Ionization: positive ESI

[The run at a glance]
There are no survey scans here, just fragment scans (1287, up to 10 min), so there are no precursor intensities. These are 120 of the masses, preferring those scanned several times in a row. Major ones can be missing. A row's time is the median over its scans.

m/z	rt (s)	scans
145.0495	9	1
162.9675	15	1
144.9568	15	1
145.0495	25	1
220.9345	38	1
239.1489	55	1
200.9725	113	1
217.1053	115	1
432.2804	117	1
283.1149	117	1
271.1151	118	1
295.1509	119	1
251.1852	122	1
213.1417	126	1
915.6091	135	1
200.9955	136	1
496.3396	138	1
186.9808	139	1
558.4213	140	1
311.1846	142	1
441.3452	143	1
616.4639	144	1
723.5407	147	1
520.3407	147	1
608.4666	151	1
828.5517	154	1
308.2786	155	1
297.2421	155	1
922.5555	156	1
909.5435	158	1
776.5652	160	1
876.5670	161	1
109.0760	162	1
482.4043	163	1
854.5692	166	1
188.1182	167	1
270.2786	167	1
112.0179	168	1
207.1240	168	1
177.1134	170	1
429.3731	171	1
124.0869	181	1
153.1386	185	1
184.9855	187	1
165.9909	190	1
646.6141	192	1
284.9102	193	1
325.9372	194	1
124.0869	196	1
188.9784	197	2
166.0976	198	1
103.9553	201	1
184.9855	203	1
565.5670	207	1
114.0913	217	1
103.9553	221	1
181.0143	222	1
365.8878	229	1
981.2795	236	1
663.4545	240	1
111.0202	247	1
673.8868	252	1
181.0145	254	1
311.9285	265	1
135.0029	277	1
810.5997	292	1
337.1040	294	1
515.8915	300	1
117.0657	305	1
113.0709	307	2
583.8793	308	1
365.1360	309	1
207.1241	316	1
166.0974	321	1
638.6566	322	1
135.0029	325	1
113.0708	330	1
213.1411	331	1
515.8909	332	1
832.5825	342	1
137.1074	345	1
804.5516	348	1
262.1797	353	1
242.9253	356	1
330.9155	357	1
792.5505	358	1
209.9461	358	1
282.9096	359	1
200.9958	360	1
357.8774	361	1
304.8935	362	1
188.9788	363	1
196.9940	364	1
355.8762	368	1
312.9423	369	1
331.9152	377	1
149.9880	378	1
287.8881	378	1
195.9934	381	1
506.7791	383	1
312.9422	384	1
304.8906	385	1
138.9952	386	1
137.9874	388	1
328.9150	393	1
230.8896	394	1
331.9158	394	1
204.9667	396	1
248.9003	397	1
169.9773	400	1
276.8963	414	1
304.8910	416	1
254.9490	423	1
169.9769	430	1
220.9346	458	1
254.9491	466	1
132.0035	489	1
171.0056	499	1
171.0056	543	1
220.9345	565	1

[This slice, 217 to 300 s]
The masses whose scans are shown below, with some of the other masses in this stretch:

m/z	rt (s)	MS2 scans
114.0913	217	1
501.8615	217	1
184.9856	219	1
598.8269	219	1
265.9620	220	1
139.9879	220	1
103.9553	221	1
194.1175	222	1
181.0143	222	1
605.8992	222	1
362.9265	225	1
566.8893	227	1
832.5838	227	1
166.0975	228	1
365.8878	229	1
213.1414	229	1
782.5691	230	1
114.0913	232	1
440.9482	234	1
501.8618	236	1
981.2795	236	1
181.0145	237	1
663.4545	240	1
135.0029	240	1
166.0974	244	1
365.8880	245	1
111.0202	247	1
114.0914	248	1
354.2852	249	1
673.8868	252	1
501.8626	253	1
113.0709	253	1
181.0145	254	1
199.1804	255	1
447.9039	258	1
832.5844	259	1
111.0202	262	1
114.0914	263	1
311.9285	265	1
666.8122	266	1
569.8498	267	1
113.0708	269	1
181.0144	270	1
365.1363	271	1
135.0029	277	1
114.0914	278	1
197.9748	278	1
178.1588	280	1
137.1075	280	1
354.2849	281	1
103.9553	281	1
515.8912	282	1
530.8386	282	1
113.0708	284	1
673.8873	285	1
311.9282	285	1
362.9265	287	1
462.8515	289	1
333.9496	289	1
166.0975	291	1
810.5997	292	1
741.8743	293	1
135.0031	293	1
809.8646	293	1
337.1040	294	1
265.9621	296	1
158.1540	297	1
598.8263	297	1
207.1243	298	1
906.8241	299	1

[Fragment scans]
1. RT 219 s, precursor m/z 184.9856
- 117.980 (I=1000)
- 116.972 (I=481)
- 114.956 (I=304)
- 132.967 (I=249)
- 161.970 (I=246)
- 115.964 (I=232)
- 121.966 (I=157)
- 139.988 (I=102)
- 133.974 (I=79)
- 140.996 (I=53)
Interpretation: Reads as inorganic or metal-containing ion. (p = 0.80)

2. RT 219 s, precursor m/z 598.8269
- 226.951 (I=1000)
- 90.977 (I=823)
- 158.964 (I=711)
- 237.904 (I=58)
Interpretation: Reads as inorganic or metal-containing ion. (p = 0.80)

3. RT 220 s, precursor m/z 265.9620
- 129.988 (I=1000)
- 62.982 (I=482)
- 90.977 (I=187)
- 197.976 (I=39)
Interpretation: Reads as inorganic or metal-containing ion. (p = 0.80)

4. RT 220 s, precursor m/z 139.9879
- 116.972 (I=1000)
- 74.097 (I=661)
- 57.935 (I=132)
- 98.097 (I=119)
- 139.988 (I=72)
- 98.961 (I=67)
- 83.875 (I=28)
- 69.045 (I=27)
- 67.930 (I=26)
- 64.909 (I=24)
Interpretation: Reads as inorganic or metal-containing ion. (p = 0.80)

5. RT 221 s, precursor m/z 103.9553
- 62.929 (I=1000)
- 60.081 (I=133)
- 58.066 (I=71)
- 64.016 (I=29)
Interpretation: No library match. No confident formula.

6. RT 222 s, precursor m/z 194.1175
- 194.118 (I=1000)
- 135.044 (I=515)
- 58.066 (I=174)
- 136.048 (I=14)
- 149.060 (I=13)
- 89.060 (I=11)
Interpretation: [M]+ of C11H16NO2; best candidate, uncertain: (4-carboxyphenyl)methyl-trimethylazanium, C[N+](C)(C)Cc1ccc(C(=O)O)cc1. (p = 0.57).
Chance of each structure for C11H16NO2 [M]+:
  (4-carboxyphenyl)methyl-trimethylazanium, C[N+](C)(C)Cc1ccc(C(=O)O)cc1 (0.57)
  (3-carboxyphenyl)methyl-trimethylazanium, C[N+](C)(C)Cc1cccc(C(=O)O)c1 (0.06)
  none of these (0.37)
Peaks:
  58.066 = C3H8N+
  135.044 = C8H7O2+
  194.118 = C11H16NO2+ precursor

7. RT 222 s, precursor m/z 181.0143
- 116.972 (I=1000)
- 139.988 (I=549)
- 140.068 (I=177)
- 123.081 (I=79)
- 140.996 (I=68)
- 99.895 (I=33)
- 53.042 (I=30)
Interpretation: Reads as inorganic or metal-containing ion. (p = 0.80)

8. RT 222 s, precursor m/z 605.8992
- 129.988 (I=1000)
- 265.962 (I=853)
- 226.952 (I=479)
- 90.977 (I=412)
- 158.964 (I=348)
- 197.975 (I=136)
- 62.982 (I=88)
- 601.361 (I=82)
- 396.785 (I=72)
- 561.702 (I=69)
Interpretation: Reads as inorganic or metal-containing ion. (p = 0.80)

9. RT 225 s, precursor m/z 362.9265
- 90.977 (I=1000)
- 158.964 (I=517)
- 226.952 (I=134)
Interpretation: Reads as salt cluster ion. (p = 0.94)

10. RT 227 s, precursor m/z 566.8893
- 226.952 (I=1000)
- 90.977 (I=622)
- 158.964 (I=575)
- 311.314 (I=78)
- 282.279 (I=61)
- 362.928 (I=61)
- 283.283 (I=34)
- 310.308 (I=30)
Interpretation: Reads as salt cluster ion. (p = 0.80)

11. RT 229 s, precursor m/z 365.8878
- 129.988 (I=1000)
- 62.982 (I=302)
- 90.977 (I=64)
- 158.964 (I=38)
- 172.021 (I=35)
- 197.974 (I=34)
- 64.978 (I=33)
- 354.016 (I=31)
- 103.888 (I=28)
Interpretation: Reads as inorganic or metal-containing ion. A better scan would help confirm this. (p = 0.78)

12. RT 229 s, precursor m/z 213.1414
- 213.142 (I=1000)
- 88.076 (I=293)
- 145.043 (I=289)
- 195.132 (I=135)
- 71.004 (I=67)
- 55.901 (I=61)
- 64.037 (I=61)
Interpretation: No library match. No confident formula. Losses from the precursor: H2O to 195.132.

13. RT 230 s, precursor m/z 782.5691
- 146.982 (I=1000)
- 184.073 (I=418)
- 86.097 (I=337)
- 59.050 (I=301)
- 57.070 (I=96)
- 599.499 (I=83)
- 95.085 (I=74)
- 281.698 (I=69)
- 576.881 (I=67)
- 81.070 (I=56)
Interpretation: Likely the lipid PC 34:1 (C42H82NO8P, [M+Na]+). (p = 0.77).
Peaks:
  57.070 = C4H9+
  59.050 = C3H7O+
  81.070 = C6H9+
  86.097 = C5H12N+
  95.085 = C7H11+
  146.982 = C2H5NaO4P+
  599.499 = C37H68NaO4+

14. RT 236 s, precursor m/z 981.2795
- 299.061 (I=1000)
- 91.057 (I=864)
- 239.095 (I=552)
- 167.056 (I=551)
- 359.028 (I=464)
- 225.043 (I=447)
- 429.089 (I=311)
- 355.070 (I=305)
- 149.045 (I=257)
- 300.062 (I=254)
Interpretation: Reads as siloxane background ion. (p = 0.95)

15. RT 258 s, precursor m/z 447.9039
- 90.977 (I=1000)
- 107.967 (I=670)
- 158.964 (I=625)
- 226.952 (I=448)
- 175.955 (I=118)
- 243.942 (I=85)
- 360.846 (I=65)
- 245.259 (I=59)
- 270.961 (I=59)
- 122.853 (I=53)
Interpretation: Reads as inorganic or metal-containing ion. (p = 0.80)

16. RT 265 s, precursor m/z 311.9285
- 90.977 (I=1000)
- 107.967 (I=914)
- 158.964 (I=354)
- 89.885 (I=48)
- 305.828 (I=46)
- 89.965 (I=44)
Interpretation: Reads as inorganic or metal-containing ion. (p = 0.80)

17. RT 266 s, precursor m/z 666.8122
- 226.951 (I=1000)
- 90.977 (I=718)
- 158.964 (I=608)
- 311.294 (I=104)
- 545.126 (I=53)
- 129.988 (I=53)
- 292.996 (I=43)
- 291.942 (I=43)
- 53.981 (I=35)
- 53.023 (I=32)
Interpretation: Reads as inorganic or metal-containing ion. (p = 0.80)

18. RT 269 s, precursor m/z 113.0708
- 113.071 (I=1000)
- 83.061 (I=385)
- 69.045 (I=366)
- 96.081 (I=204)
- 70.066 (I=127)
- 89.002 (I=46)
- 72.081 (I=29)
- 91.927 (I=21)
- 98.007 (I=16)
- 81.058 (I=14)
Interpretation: Composition C5H9N2O+; not identified further. A better scan would help confirm this. (p = 0.98).
Chance of each structure for C5H8N2O [M+H]+:
  OCCn1ccnc1 (0.13)
  none of these (0.87)
Peaks:
  69.045 = C3H5N2+
  70.066 = C4H8N+
  83.061 = C4H7N2+
  113.071 = C5H9N2O+ precursor

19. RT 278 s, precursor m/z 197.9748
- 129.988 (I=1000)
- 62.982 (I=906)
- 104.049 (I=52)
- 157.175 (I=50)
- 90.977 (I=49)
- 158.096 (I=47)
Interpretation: Reads as inorganic or metal-containing ion. A better scan would help confirm this. (p = 0.78)

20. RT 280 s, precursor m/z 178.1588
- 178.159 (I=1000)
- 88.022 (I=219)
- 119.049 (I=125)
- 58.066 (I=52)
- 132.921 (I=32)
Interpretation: Tentative composition C12H20N+. A better scan would help confirm this.

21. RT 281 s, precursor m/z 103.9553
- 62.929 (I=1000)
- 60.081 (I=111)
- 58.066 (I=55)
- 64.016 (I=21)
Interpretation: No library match. No confident formula.

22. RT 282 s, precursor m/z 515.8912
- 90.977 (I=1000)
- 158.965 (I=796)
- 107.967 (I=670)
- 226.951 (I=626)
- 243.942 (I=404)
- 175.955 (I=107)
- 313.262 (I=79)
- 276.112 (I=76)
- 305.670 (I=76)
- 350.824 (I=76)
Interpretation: Reads as inorganic or metal-containing ion. (p = 0.80)

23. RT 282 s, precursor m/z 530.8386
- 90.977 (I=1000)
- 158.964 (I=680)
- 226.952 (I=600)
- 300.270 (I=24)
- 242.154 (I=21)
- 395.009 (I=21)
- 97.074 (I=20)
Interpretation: Likely salt cluster ion: C5H9O12Cl2Na7K+. (p = 0.85)

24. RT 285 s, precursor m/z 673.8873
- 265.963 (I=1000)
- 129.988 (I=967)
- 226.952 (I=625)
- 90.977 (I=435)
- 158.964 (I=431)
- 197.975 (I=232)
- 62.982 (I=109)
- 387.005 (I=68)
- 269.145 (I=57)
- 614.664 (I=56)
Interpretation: Reads as inorganic or metal-containing ion. (p = 0.80)

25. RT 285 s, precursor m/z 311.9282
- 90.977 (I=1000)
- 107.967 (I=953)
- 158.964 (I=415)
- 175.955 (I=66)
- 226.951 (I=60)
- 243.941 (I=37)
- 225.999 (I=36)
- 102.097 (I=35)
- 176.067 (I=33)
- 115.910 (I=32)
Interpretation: Reads as inorganic or metal-containing ion. (p = 0.80)

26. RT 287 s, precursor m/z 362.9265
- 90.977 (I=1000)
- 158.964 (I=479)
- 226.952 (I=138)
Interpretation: Reads as salt cluster ion. (p = 0.94)

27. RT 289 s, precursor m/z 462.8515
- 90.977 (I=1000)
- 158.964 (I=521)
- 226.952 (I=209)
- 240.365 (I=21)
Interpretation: Likely salt cluster ion: C4H8O10Cl2Na6K+. (p = 0.87)

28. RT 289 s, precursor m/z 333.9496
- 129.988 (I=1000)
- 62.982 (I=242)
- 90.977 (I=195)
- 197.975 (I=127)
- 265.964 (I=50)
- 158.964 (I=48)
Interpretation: Reads as inorganic or metal-containing ion. (p = 0.80)

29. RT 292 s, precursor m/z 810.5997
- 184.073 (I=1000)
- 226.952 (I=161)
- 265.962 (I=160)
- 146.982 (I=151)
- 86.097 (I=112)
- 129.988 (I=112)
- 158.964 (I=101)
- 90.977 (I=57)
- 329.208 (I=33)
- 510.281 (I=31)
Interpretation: Lipid PC 38:4 (C46H84NO8P, [M+H]+); chains and positions are not fixed. (p = 0.90).
Peaks:
  86.097 = C5H12N+
  184.073 = C5H15NO4P+

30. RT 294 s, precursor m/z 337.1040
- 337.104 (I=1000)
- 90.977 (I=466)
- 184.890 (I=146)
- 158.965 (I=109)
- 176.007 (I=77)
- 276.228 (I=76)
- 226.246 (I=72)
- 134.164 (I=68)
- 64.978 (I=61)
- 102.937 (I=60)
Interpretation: Composition C18H18NaO5+; not identified further. This ion alone may not settle the call.

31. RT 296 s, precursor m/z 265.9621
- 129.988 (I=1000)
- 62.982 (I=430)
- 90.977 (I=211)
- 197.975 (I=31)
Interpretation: Reads as inorganic or metal-containing ion. (p = 0.80)

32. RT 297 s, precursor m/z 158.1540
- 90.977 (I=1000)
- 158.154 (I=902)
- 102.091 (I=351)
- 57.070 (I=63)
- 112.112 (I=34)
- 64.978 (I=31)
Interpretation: C9H20NO+; most likely C9H19NO as [M+H]+. No structure assigned.

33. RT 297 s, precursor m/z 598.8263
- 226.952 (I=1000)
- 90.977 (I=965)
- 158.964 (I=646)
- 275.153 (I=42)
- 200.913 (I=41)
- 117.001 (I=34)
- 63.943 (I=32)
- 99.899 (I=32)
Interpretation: Reads as inorganic or metal-containing ion. (p = 0.80)

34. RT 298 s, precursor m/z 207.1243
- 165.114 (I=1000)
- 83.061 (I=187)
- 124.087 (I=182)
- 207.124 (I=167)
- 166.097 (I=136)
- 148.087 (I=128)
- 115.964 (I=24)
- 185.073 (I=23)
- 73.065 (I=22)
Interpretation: C10H15N4O+; most likely C10H14N4O as [M+H]+. No structure assigned. (p = 0.81).
Peaks:
  83.061 = C4H7N2+
  124.087 = C6H10N3+
  148.087 = C8H10N3+
  165.114 = C8H13N4+
  166.097 = C8H12N3O+
  207.124 = C10H15N4O+ precursor

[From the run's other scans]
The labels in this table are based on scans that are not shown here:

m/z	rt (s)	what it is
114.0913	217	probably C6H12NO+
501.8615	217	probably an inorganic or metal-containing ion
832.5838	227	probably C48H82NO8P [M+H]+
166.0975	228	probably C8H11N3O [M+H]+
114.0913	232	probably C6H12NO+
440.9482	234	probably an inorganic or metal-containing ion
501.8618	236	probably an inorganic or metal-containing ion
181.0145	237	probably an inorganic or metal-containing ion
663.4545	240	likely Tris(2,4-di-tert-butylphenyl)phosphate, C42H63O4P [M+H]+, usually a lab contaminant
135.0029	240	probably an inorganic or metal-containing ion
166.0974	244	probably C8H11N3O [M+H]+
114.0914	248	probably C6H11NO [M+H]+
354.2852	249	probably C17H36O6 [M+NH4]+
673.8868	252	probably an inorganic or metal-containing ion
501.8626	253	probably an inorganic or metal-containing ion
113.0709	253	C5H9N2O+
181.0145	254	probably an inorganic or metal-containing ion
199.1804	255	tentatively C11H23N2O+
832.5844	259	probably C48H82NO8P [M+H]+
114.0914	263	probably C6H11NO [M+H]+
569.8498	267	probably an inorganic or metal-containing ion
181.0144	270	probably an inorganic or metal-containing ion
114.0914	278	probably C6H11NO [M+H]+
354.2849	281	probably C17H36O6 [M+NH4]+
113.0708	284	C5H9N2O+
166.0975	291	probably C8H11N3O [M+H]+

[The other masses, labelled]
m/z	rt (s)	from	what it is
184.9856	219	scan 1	probably an inorganic or metal-containing ion
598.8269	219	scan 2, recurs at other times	probably an inorganic or metal-containing ion (perhaps background, or a peak's tail)
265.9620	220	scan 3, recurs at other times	probably an inorganic or metal-containing ion (perhaps background, or a peak's tail)
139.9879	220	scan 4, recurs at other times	probably an inorganic or metal-containing ion (perhaps background, or a peak's tail)
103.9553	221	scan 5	unassigned
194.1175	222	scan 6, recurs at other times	tentatively (4-carboxyphenyl)methyl-trimethylazanium, C11H16NO2 [M]+, usually a lab contaminant (perhaps background, or a peak's tail)
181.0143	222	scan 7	probably an inorganic or metal-containing ion
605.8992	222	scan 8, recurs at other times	probably an inorganic or metal-containing ion (perhaps background, or a peak's tail)
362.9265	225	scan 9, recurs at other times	probably a salt cluster ion (perhaps background, or a peak's tail)
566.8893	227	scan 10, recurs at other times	probably a salt cluster ion (perhaps background, or a peak's tail)
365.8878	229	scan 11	probably an inorganic or metal-containing ion
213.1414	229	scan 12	unassigned
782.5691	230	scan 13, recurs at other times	likely PC 34:1, C42H82NO8P [M+Na]+ (perhaps background, or a peak's tail)
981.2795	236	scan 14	probably a siloxane background ion
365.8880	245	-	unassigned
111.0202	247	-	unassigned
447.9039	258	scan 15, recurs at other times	probably an inorganic or metal-containing ion (perhaps background, or a peak's tail)
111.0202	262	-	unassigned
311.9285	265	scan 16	probably an inorganic or metal-containing ion
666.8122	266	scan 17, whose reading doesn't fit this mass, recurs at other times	unassigned (perhaps background, or a peak's tail)
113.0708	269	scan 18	probably C5H9N2O+
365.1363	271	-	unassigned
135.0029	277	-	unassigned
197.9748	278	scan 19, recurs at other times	probably an inorganic or metal-containing ion (perhaps background, or a peak's tail)
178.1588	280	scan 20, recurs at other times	tentatively C12H20N+ (perhaps background, or a peak's tail)
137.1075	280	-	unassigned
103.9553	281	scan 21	unassigned
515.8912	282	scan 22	probably an inorganic or metal-containing ion
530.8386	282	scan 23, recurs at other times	probably a salt cluster ion (perhaps background, or a peak's tail)
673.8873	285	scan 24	probably an inorganic or metal-containing ion
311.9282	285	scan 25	probably an inorganic or metal-containing ion
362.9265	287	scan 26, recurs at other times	probably a salt cluster ion (perhaps background, or a peak's tail)
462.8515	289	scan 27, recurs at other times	probably a salt cluster ion (perhaps background, or a peak's tail)
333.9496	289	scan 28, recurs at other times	probably an inorganic or metal-containing ion (perhaps background, or a peak's tail)
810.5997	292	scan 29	PC 38:4, C46H84NO8P [M+H]+
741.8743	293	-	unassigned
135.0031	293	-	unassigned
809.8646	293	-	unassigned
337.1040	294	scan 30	probably C18H18NaO5+
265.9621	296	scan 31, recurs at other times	probably an inorganic or metal-containing ion (perhaps background, or a peak's tail)
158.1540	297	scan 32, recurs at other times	probably C9H19NO [M+H]+ (perhaps background, or a peak's tail)
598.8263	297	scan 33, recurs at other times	probably an inorganic or metal-containing ion (perhaps background, or a peak's tail)
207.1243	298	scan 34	probably C10H14N4O [M+H]+
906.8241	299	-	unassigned